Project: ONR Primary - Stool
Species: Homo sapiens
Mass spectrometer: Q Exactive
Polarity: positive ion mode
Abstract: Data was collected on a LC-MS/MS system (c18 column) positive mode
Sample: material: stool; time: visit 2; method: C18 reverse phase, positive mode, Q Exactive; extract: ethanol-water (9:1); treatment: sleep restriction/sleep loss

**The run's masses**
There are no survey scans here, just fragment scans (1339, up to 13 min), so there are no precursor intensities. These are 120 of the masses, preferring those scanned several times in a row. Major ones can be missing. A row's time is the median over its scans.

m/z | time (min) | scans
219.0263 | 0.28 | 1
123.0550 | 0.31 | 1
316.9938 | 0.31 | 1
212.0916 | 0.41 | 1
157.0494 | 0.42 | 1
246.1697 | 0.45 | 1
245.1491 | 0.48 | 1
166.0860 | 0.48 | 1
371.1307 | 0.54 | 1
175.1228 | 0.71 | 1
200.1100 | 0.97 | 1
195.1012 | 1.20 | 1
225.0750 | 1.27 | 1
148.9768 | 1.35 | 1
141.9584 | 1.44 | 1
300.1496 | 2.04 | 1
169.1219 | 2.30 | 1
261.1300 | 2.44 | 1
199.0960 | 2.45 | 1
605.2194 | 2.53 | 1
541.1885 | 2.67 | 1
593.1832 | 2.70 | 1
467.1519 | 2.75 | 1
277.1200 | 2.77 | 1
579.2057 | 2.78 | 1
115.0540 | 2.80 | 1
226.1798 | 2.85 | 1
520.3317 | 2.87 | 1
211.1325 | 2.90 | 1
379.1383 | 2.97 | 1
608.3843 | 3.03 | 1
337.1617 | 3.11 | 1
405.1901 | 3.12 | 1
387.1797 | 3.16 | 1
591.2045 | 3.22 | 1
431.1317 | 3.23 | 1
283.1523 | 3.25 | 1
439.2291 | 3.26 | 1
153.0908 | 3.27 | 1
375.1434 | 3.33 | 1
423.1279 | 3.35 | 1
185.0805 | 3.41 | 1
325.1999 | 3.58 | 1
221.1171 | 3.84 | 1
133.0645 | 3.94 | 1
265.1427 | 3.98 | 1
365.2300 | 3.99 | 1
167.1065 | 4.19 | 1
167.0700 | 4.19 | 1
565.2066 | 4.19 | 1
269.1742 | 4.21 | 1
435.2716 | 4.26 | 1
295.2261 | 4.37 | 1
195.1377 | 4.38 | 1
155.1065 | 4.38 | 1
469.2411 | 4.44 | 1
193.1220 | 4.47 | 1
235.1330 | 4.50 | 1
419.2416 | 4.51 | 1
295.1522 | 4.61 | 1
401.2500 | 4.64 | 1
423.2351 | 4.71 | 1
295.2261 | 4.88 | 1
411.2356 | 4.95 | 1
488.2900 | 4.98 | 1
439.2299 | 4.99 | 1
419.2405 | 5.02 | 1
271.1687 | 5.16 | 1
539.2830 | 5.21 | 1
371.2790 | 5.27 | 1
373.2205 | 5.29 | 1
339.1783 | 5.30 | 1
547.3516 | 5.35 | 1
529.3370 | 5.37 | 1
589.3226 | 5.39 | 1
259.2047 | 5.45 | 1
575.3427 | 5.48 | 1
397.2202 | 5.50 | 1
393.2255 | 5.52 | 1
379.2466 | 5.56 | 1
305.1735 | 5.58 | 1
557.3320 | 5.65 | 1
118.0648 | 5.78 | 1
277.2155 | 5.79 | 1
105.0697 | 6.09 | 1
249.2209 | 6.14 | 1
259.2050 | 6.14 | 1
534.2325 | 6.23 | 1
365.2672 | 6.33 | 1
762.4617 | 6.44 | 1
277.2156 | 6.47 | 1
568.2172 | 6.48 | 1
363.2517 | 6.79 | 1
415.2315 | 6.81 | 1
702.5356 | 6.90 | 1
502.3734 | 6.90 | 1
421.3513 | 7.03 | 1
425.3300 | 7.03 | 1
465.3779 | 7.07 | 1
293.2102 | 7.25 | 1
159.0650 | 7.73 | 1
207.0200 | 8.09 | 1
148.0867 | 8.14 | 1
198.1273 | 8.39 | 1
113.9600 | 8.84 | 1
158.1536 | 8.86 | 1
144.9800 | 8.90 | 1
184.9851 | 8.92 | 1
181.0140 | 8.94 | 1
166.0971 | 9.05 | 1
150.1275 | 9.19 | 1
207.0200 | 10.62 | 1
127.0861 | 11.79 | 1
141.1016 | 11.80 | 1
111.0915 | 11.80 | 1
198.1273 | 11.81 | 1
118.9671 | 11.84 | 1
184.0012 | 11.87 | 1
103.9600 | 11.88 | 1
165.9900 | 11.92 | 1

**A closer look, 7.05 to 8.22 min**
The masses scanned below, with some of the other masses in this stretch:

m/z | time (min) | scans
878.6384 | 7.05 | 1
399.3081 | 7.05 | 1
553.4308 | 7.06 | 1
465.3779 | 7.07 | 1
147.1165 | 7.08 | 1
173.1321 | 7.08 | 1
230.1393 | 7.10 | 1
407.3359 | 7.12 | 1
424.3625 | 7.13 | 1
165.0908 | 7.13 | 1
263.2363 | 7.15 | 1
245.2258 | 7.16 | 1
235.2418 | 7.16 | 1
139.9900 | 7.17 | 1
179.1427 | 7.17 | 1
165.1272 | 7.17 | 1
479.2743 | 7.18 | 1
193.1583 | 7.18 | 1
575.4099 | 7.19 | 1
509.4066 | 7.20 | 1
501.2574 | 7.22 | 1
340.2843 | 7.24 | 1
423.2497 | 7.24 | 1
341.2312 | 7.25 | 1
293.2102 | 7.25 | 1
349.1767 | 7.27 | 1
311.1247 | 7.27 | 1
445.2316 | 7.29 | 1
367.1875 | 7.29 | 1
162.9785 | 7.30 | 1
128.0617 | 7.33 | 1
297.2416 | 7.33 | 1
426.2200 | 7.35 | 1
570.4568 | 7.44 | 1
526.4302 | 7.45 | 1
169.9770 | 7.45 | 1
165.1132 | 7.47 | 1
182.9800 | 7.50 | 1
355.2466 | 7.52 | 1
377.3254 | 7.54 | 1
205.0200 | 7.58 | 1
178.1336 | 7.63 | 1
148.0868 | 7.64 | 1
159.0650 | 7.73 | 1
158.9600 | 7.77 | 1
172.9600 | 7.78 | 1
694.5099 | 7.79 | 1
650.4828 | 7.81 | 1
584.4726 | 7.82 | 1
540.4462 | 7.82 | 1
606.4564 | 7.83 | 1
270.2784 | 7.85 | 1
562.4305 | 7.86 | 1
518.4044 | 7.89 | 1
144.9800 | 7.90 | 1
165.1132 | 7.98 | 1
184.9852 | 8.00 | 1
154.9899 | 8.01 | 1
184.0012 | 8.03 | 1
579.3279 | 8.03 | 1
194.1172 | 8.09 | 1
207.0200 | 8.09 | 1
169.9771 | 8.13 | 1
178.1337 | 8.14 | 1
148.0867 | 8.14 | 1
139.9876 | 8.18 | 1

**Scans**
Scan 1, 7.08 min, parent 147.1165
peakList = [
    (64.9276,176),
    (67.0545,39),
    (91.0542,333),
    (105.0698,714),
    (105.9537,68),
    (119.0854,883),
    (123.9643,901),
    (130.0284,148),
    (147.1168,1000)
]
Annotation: Ion formula probably C11H15+.
Peak assignments:
m/z 67.0545 C5H7+ (loss of C6H8)
m/z 91.0542 C7H7+ (loss of C4H8)
m/z 105.0698 C8H9+ (loss of C3H6)
m/z 119.0854 C9H11+ (loss of C2H4)
m/z 147.1168 C11H15+ (precursor)

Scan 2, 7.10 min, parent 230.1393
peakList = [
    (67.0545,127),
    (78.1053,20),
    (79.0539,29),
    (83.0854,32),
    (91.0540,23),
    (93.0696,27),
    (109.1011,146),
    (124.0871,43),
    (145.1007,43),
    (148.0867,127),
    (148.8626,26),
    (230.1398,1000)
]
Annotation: C12H16N5+; most likely C12H15N5 as [M+H]+. No structure assigned.
Structure candidates for C12H15N5 [M+H]+, most likely first:
Cc1cc(Nc2cc(C)nc(C)n2)nc(C)n1 (27%)
Cc1cc(Nc2nc(C)cc(C)n2)nc(C)n1 (in silico) (4%)
none of these (69%)
Peak assignments:
m/z 67.0545 C5H7+
m/z 79.0539 C6H7+
m/z 83.0854 C6H11+
m/z 91.0540 C7H7+
m/z 93.0696 C7H9+
m/z 109.1011 C8H13+
m/z 124.0871 C6H10N3+
m/z 148.0867 C8H10N3+ (loss of C4H6N2)
m/z 230.1398 C12H16N5+ (precursor)

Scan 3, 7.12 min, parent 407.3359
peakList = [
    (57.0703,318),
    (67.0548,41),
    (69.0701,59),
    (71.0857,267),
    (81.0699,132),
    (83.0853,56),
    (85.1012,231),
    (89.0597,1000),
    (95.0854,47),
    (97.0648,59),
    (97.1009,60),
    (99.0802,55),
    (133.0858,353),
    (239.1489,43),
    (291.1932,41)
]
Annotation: Level 3: C22H46O6 | [M+H]+ | Laureth-5 or isomer | CCCCCCCCCCCCOCCOCCOCCOCCOCCO The spectrum does not place double bonds or branches. (Organic oxygen compounds > Organooxygen compounds).
Peak assignments:
m/z 57.0703 C4H9+
m/z 69.0701 C5H9+
m/z 71.0857 C5H11+
m/z 83.0853 C6H11+
m/z 85.1012 C6H13+
m/z 97.1009 C7H13+
m/z 239.1489 C10H23O6+

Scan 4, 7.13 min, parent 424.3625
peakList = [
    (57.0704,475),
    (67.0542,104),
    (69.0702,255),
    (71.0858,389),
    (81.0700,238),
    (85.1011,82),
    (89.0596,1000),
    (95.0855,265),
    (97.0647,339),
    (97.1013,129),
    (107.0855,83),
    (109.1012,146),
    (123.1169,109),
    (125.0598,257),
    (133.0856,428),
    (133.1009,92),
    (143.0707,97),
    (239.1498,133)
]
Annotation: Elutes with scan 3, and together they fit one molecule, C22H46O6, as [M+H]+ there and [M+NH4]+ here. Tentatively Laureth-5, CCCCCCCCCCCCOCCOCCOCCOCCOCCO or a related isomer (C22H46O6, [M+NH4]+). Class: Organooxygen compounds.
Peak assignments:
m/z 57.0704 C4H9+
m/z 67.0542 C5H7+
m/z 69.0702 C5H9+
m/z 71.0858 C5H11+
m/z 81.0700 C6H9+
m/z 85.1011 C6H13+
m/z 95.0855 C7H11+
m/z 97.0647 C6H9O+
m/z 97.1013 C7H13+
m/z 107.0855 C8H11+
m/z 109.1012 C8H13+
m/z 123.1169 C9H15+
m/z 125.0598 C7H9O2+
m/z 133.1009 C10H13+
m/z 143.0707 C7H11O3+

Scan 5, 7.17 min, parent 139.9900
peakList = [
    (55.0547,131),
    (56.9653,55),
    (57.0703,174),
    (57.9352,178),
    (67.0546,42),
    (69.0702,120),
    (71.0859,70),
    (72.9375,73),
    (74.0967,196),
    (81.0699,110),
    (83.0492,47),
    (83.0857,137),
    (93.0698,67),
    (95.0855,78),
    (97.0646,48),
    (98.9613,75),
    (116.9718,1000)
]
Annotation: Reads as inorganic or metal-containing ion.

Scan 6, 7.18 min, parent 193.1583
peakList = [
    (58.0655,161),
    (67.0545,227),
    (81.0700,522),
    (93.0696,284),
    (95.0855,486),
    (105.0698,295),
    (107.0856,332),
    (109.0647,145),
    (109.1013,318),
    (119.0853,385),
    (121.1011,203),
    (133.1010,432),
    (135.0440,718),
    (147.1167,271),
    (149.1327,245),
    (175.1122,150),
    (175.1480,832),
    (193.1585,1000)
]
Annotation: C13H21O+; most likely C13H20O as [M+H]+. No structure assigned.
Peak assignments:
m/z 67.0545 C5H7+
m/z 81.0700 C6H9+
m/z 93.0696 C7H9+
m/z 95.0855 C7H11+ (loss of C6H10O)
m/z 105.0698 C8H9+ (loss of C5H12O)
m/z 107.0856 C8H11+ (loss of C5H10O)
m/z 109.0647 C7H9O+ (loss of C6H12)
m/z 109.1013 C8H13+ (loss of C5H8O)
m/z 119.0853 C9H11+ (loss of C4H10O)
m/z 121.1011 C9H13+ (loss of C4H8O)
m/z 133.1010 C10H13+ (loss of C3H8O)
m/z 147.1167 C11H15+ (loss of C2H6O)
m/z 149.1327 C11H17+ (loss of C2H4O)
m/z 175.1480 C13H19+ (loss of H2O)
m/z 193.1585 C13H21O+ (precursor)

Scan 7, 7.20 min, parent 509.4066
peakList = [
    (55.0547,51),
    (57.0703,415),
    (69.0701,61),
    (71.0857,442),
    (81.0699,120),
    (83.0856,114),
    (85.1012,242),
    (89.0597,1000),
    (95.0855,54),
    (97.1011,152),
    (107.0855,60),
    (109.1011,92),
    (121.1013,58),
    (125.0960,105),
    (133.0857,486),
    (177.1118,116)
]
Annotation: Small ions: 133.0857 C6H13O3+, 125.0960 C8H13O+, 121.1013 C9H13+, 109.1011 C8H13+, 107.0855 C8H11+, 97.1011 C7H13+, 95.0855 C7H11+, 89.0597 C4H9O2+, 85.1012 C6H13+, 83.0856 C6H11+, 81.0699 C6H9+, 71.0857 C5H11+, 69.0701 C5H9+, 57.0703 C4H9+, 55.0547 C4H7+. No confident formula. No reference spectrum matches.

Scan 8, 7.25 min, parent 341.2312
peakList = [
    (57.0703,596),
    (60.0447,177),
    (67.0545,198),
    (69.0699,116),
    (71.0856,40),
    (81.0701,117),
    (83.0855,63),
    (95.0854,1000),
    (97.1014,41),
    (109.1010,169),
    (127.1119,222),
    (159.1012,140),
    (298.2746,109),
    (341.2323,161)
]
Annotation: Ion formula probably C19H33O5+.
Peak assignments:
m/z 57.0703 C4H9+
m/z 67.0545 C5H7+
m/z 69.0699 C5H9+
m/z 71.0856 C5H11+
m/z 81.0701 C6H9+
m/z 83.0855 C6H11+
m/z 95.0854 C7H11+
m/z 97.1014 C7H13+
m/z 109.1010 C8H13+
m/z 127.1119 C8H15O+
m/z 159.1012 C8H15O3+
m/z 341.2323 C19H33O5+ (precursor)

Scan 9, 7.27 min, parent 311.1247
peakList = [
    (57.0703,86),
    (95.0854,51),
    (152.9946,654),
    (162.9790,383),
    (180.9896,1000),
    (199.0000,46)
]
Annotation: Tentative formulas, best first: C12H24O7P+, score 0.81. Top candidate: [M+H]+ of C12H23O7P. Under C12H24O7P+: peaks explained: 199.0000 C4H8O7P+, 180.9896 C4H6O6P+, 162.9790 C4H4O5P+, 152.9946 C3H6O5P+, 95.0854 C7H11+, 57.0703 C4H9+. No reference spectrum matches.

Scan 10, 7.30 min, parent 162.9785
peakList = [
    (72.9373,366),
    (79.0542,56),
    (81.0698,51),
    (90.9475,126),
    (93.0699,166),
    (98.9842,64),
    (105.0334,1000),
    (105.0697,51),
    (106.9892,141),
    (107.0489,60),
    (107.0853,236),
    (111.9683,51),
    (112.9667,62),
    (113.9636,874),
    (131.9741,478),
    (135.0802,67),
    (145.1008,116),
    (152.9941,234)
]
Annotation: No confident formula. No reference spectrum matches.

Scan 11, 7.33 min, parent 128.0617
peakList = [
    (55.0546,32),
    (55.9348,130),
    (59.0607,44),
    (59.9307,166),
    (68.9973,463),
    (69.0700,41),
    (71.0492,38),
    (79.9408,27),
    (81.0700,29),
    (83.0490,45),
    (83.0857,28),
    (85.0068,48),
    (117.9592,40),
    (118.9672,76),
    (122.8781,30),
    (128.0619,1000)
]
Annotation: No confident formula. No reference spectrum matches.

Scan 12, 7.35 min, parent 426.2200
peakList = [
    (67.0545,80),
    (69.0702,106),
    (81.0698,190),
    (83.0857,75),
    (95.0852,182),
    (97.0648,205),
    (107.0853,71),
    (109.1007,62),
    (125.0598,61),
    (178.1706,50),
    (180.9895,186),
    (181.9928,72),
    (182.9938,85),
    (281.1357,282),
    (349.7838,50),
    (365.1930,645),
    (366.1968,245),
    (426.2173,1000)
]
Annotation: Small ions: 125.0598 C7H9O2+, 109.1007 C8H13+, 107.0853 C8H11+, 97.0648 C6H9O+, 95.0852 C7H11+, 83.0857 C6H11+, 81.0698 C6H9+, 69.0702 C5H9+, 67.0545 C5H7+. No confident formula. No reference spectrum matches.

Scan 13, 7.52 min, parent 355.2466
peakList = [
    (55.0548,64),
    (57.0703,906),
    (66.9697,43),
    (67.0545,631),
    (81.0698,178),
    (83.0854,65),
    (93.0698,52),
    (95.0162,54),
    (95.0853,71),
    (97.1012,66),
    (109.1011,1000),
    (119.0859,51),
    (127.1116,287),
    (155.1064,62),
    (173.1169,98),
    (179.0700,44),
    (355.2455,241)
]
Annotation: Ion formula probably C20H35O5+.
Peak assignments:
m/z 55.0548 C4H7+
m/z 57.0703 C4H9+
m/z 67.0545 C5H7+
m/z 81.0698 C6H9+
m/z 83.0854 C6H11+
m/z 93.0698 C7H9+
m/z 95.0853 C7H11+
m/z 97.1012 C7H13+
m/z 109.1011 C8H13+
m/z 119.0859 C9H11+
m/z 127.1116 C8H15O+
m/z 155.1064 C9H15O2+
m/z 173.1169 C9H17O3+
m/z 179.0700 C10H11O3+
m/z 355.2455 C20H35O5+ (precursor)

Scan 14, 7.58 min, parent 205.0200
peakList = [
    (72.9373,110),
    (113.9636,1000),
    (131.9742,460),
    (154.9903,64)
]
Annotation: Reads as inorganic or metal-containing ion.

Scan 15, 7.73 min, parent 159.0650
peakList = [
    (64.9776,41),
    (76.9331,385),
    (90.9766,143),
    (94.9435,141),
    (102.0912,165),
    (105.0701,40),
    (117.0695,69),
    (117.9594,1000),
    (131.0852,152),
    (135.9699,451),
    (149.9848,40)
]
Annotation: Reads as inorganic or metal-containing ion. A better scan would help confirm this.

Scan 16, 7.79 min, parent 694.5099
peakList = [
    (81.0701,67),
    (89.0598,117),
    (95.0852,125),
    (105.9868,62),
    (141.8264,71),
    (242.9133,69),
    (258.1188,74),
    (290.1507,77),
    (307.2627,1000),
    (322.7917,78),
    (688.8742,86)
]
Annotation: C36H72NO11+; most likely C36H68O11 as [M+NH4]+. No structure assigned. Class: Fatty Acyls.
Structure candidates for C36H68O11 [M+NH4]+, most likely first:
CCCCCC=CCC=CCCCCCCCC(=O)OCCOCCOCCOCCOCCOCCOCCOCCOCCO (in silico) (22%)
none of these (78%)
Peak assignments:
m/z 81.0701 C6H9+
m/z 89.0598 C4H9O2+
m/z 95.0852 C7H11+
m/z 258.1188 C8H20NO8+
m/z 307.2627 C20H35O2+

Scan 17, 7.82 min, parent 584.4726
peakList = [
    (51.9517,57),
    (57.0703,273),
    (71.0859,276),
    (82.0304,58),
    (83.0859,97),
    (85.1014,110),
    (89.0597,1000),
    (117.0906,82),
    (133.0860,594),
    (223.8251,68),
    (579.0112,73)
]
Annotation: Tentatively CCCCCCCCCCCCCCOCCOCCOCCOCCOCCOCCOCCOCCO or a related isomer (C30H62O9, [M+NH4]+). Class: Organooxygen compounds.
Peak assignments:
m/z 57.0703 C4H9+
m/z 71.0859 C5H11+
m/z 83.0859 C6H11+
m/z 85.1014 C6H13+
m/z 89.0597 C4H9O2+
m/z 117.0906 C6H13O2+
m/z 133.0860 C6H13O3+

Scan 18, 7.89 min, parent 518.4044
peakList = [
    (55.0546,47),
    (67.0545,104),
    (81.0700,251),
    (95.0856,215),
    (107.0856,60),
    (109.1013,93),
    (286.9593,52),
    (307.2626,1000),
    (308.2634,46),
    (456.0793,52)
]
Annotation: C28H56NO7+; most likely C28H52O7 as [M+NH4]+. No structure assigned. Much of the strong signal is not assigned to this ion.

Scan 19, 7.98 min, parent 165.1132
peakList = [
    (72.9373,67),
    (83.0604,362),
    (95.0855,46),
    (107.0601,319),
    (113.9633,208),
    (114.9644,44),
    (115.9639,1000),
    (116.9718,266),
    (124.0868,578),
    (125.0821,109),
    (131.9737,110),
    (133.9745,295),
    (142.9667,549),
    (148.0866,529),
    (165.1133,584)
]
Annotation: Ion formula probably C8H13N4+.

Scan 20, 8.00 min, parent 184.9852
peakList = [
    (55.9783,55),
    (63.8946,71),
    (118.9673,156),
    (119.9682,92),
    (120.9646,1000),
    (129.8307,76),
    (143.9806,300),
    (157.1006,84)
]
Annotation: Reads as inorganic or metal-containing ion.

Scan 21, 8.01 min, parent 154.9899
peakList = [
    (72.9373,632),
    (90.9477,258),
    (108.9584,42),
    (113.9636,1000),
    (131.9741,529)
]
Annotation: Reads as inorganic or metal-containing ion.

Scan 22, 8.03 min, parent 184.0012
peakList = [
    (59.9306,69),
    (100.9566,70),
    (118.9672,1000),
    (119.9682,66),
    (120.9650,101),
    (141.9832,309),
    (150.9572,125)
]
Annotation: Reads as inorganic or metal-containing ion.

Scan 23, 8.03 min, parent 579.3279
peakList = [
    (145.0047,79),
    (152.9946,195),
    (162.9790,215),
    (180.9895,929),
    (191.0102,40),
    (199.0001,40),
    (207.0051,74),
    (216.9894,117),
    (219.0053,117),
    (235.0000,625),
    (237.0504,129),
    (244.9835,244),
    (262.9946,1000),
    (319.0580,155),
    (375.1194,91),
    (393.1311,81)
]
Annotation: C28H52O10P+; most likely C28H51O10P as [M+H]+. No structure assigned.
Structure candidates for C28H51O10P [M+H]+, most likely first:
CCCCOC(=O)CC(C(=O)OCCCC)P(=O)(OCCCC)C(CC(=O)OCCCC)C(=O)OCCCC (in silico) (18%)
none of these (82%)
Peak assignments:
m/z 145.0047 C5H6O3P+
m/z 152.9946 C3H6O5P+
m/z 162.9790 C4H4O5P+
m/z 180.9895 C4H6O6P+
m/z 191.0102 C6H8O5P+
m/z 199.0001 C4H8O7P+
m/z 207.0051 C6H8O6P+
m/z 216.9894 C7H6O6P+
m/z 219.0053 C7H8O6P+
m/z 235.0000 C7H8O7P+
m/z 244.9835 C8H6O7P+
m/z 262.9946 C8H8O8P+
m/z 393.1311 C16H26O9P+

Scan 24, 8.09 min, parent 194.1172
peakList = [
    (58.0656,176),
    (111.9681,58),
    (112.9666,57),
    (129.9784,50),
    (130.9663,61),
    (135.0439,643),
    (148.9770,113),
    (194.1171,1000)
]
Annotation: Ion formula C11H16NO2+; adduct and structure open. A better scan would help confirm this.
Structure candidates for C11H16NO2 [M]+, most likely first:
(4-carboxyphenyl)methyl-trimethylazanium, C[N+](C)(C)Cc1ccc(C(=O)O)cc1 (47%)
none of these (53%)
Peak assignments:
m/z 58.0656 C3H8N+
m/z 135.0439 C8H7O2+ (loss of C3H9N)
m/z 194.1171 C11H16NO2+ (precursor)

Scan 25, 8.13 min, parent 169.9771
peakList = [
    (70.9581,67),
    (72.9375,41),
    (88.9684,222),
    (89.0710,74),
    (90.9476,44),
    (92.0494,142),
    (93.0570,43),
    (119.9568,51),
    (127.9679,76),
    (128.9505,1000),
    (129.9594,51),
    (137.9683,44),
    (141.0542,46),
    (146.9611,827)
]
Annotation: Reads as inorganic or metal-containing ion.

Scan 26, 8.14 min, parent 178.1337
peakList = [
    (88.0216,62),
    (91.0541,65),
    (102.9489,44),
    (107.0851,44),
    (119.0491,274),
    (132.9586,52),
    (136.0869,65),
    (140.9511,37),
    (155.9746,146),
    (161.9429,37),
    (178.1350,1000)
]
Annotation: Ion formula probably C10H16N3+. The call may need more than this one scan.

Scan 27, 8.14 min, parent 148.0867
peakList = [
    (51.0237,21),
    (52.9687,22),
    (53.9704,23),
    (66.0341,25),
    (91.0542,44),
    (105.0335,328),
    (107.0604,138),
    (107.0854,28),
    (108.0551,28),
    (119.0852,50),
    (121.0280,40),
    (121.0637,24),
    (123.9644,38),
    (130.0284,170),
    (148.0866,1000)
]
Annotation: Ion formula C8H10N3+; adduct and structure open.

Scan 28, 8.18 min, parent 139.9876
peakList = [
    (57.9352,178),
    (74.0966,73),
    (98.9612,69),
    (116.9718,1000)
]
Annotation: Reads as inorganic or metal-containing ion. A better scan would help confirm this.

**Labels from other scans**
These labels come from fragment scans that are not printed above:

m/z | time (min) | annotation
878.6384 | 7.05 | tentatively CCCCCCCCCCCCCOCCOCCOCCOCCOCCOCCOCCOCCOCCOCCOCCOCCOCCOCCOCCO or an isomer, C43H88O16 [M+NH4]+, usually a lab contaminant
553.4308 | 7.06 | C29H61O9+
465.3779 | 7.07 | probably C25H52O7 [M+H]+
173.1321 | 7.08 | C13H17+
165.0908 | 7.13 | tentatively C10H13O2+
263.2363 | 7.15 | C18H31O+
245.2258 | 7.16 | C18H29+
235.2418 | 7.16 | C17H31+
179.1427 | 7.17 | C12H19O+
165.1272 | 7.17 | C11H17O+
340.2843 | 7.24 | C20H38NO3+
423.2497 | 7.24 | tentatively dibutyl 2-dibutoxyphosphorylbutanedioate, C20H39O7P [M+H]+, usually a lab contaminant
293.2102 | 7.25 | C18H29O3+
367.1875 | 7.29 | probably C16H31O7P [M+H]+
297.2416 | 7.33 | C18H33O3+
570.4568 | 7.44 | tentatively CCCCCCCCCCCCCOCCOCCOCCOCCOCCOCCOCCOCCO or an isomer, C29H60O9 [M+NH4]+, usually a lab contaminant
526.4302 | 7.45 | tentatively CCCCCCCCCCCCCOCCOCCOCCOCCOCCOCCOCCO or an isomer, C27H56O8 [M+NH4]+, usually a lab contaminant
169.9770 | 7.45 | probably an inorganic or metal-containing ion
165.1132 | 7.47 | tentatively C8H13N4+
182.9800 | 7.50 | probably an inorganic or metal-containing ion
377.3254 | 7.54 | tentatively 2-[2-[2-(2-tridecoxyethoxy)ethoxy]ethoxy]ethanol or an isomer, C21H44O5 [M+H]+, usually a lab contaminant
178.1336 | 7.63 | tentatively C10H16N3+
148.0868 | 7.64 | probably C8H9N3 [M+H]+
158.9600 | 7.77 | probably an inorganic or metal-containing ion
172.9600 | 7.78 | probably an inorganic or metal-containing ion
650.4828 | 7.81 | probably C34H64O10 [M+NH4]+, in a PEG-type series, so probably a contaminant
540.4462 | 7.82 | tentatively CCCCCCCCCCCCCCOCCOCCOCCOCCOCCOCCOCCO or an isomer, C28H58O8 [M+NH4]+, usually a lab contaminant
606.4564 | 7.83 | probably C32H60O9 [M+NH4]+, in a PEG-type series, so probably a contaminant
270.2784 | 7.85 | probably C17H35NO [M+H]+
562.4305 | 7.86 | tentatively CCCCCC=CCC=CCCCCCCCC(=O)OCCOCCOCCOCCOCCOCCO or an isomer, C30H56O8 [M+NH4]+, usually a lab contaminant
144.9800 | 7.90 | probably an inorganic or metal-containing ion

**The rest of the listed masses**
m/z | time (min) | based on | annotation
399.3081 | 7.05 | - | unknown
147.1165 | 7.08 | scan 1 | tentatively C11H15+
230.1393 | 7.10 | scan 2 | probably C12H15N5 [M+H]+
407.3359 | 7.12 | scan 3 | tentatively Laureth-5 or an isomer, C22H46O6 [M+H]+, usually a lab contaminant
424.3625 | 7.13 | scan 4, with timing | probably [M+NH4]+ of the molecule that gives 407.3359 (tentatively Laureth-5 or an isomer), usually a lab contaminant
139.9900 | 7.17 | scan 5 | probably an inorganic or metal-containing ion
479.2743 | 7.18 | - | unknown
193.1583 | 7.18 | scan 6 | probably C13H20O [M+H]+
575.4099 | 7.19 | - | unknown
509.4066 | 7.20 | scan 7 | unknown
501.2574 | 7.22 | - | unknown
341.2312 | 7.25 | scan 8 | tentatively C19H33O5+
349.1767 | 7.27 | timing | probably [M+H-H2O]+ of the molecule that gives 367.1875 (C16H31O7P)
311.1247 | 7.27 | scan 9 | unknown
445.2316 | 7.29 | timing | probably [M+Na]+ of the molecule that gives 423.2497 (tentatively dibutyl 2-dibutoxyphosphorylbutanedioate), usually a lab contaminant
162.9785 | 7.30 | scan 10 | unknown
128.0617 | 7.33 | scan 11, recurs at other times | unknown (perhaps background, or a peak's tail)
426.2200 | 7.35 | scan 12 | unknown
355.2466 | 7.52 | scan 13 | tentatively C20H35O5+
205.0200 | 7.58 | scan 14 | probably an inorganic or metal-containing ion
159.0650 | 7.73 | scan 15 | probably an inorganic or metal-containing ion
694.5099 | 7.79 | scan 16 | probably C36H68O11 [M+NH4]+, in a PEG-type series, so probably a contaminant
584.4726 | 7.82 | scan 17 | tentatively CCCCCCCCCCCCCCOCCOCCOCCOCCOCCOCCOCCOCCO or an isomer, C30H62O9 [M+NH4]+, usually a lab contaminant
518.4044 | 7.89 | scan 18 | probably C28H52O7 [M+NH4]+ (the spectrum may be mixed), in a PEG-type series, so probably a contaminant
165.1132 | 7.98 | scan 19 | tentatively C8H13N4+
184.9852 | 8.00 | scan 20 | probably an inorganic or metal-containing ion
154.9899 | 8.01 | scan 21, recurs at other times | probably an inorganic or metal-containing ion (perhaps background, or a peak's tail)
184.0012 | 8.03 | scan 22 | probably an inorganic or metal-containing ion
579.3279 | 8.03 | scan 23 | probably C28H51O10P [M+H]+
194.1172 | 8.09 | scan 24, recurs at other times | probably C11H16NO2+ (perhaps background, or a peak's tail)
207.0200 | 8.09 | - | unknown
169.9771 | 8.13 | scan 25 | probably an inorganic or metal-containing ion
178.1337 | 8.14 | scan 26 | tentatively C10H16N3+
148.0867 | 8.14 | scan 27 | probably C8H10N3+
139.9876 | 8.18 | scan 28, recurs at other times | probably an inorganic or metal-containing ion (perhaps background, or a peak's tail)

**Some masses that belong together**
- At 7.12 min, 2 masses probably come from one molecule, tentatively Laureth-5 or an isomer (C22H46O6), usually a lab contaminant: 407.3359 [M+H]+ and 424.3625 [M+NH4]+.
- At 7.24 min, 2 masses probably come from one molecule, tentatively dibutyl 2-dibutoxyphosphorylbutanedioate (C20H39O7P), usually a lab contaminant: 423.2497 [M+H]+ and 445.2316 [M+Na]+.
- At 7.29 min, 2 masses probably come from one molecule, C16H31O7P: 367.1875 [M+H]+ and 349.1767 [M+H-H2O]+.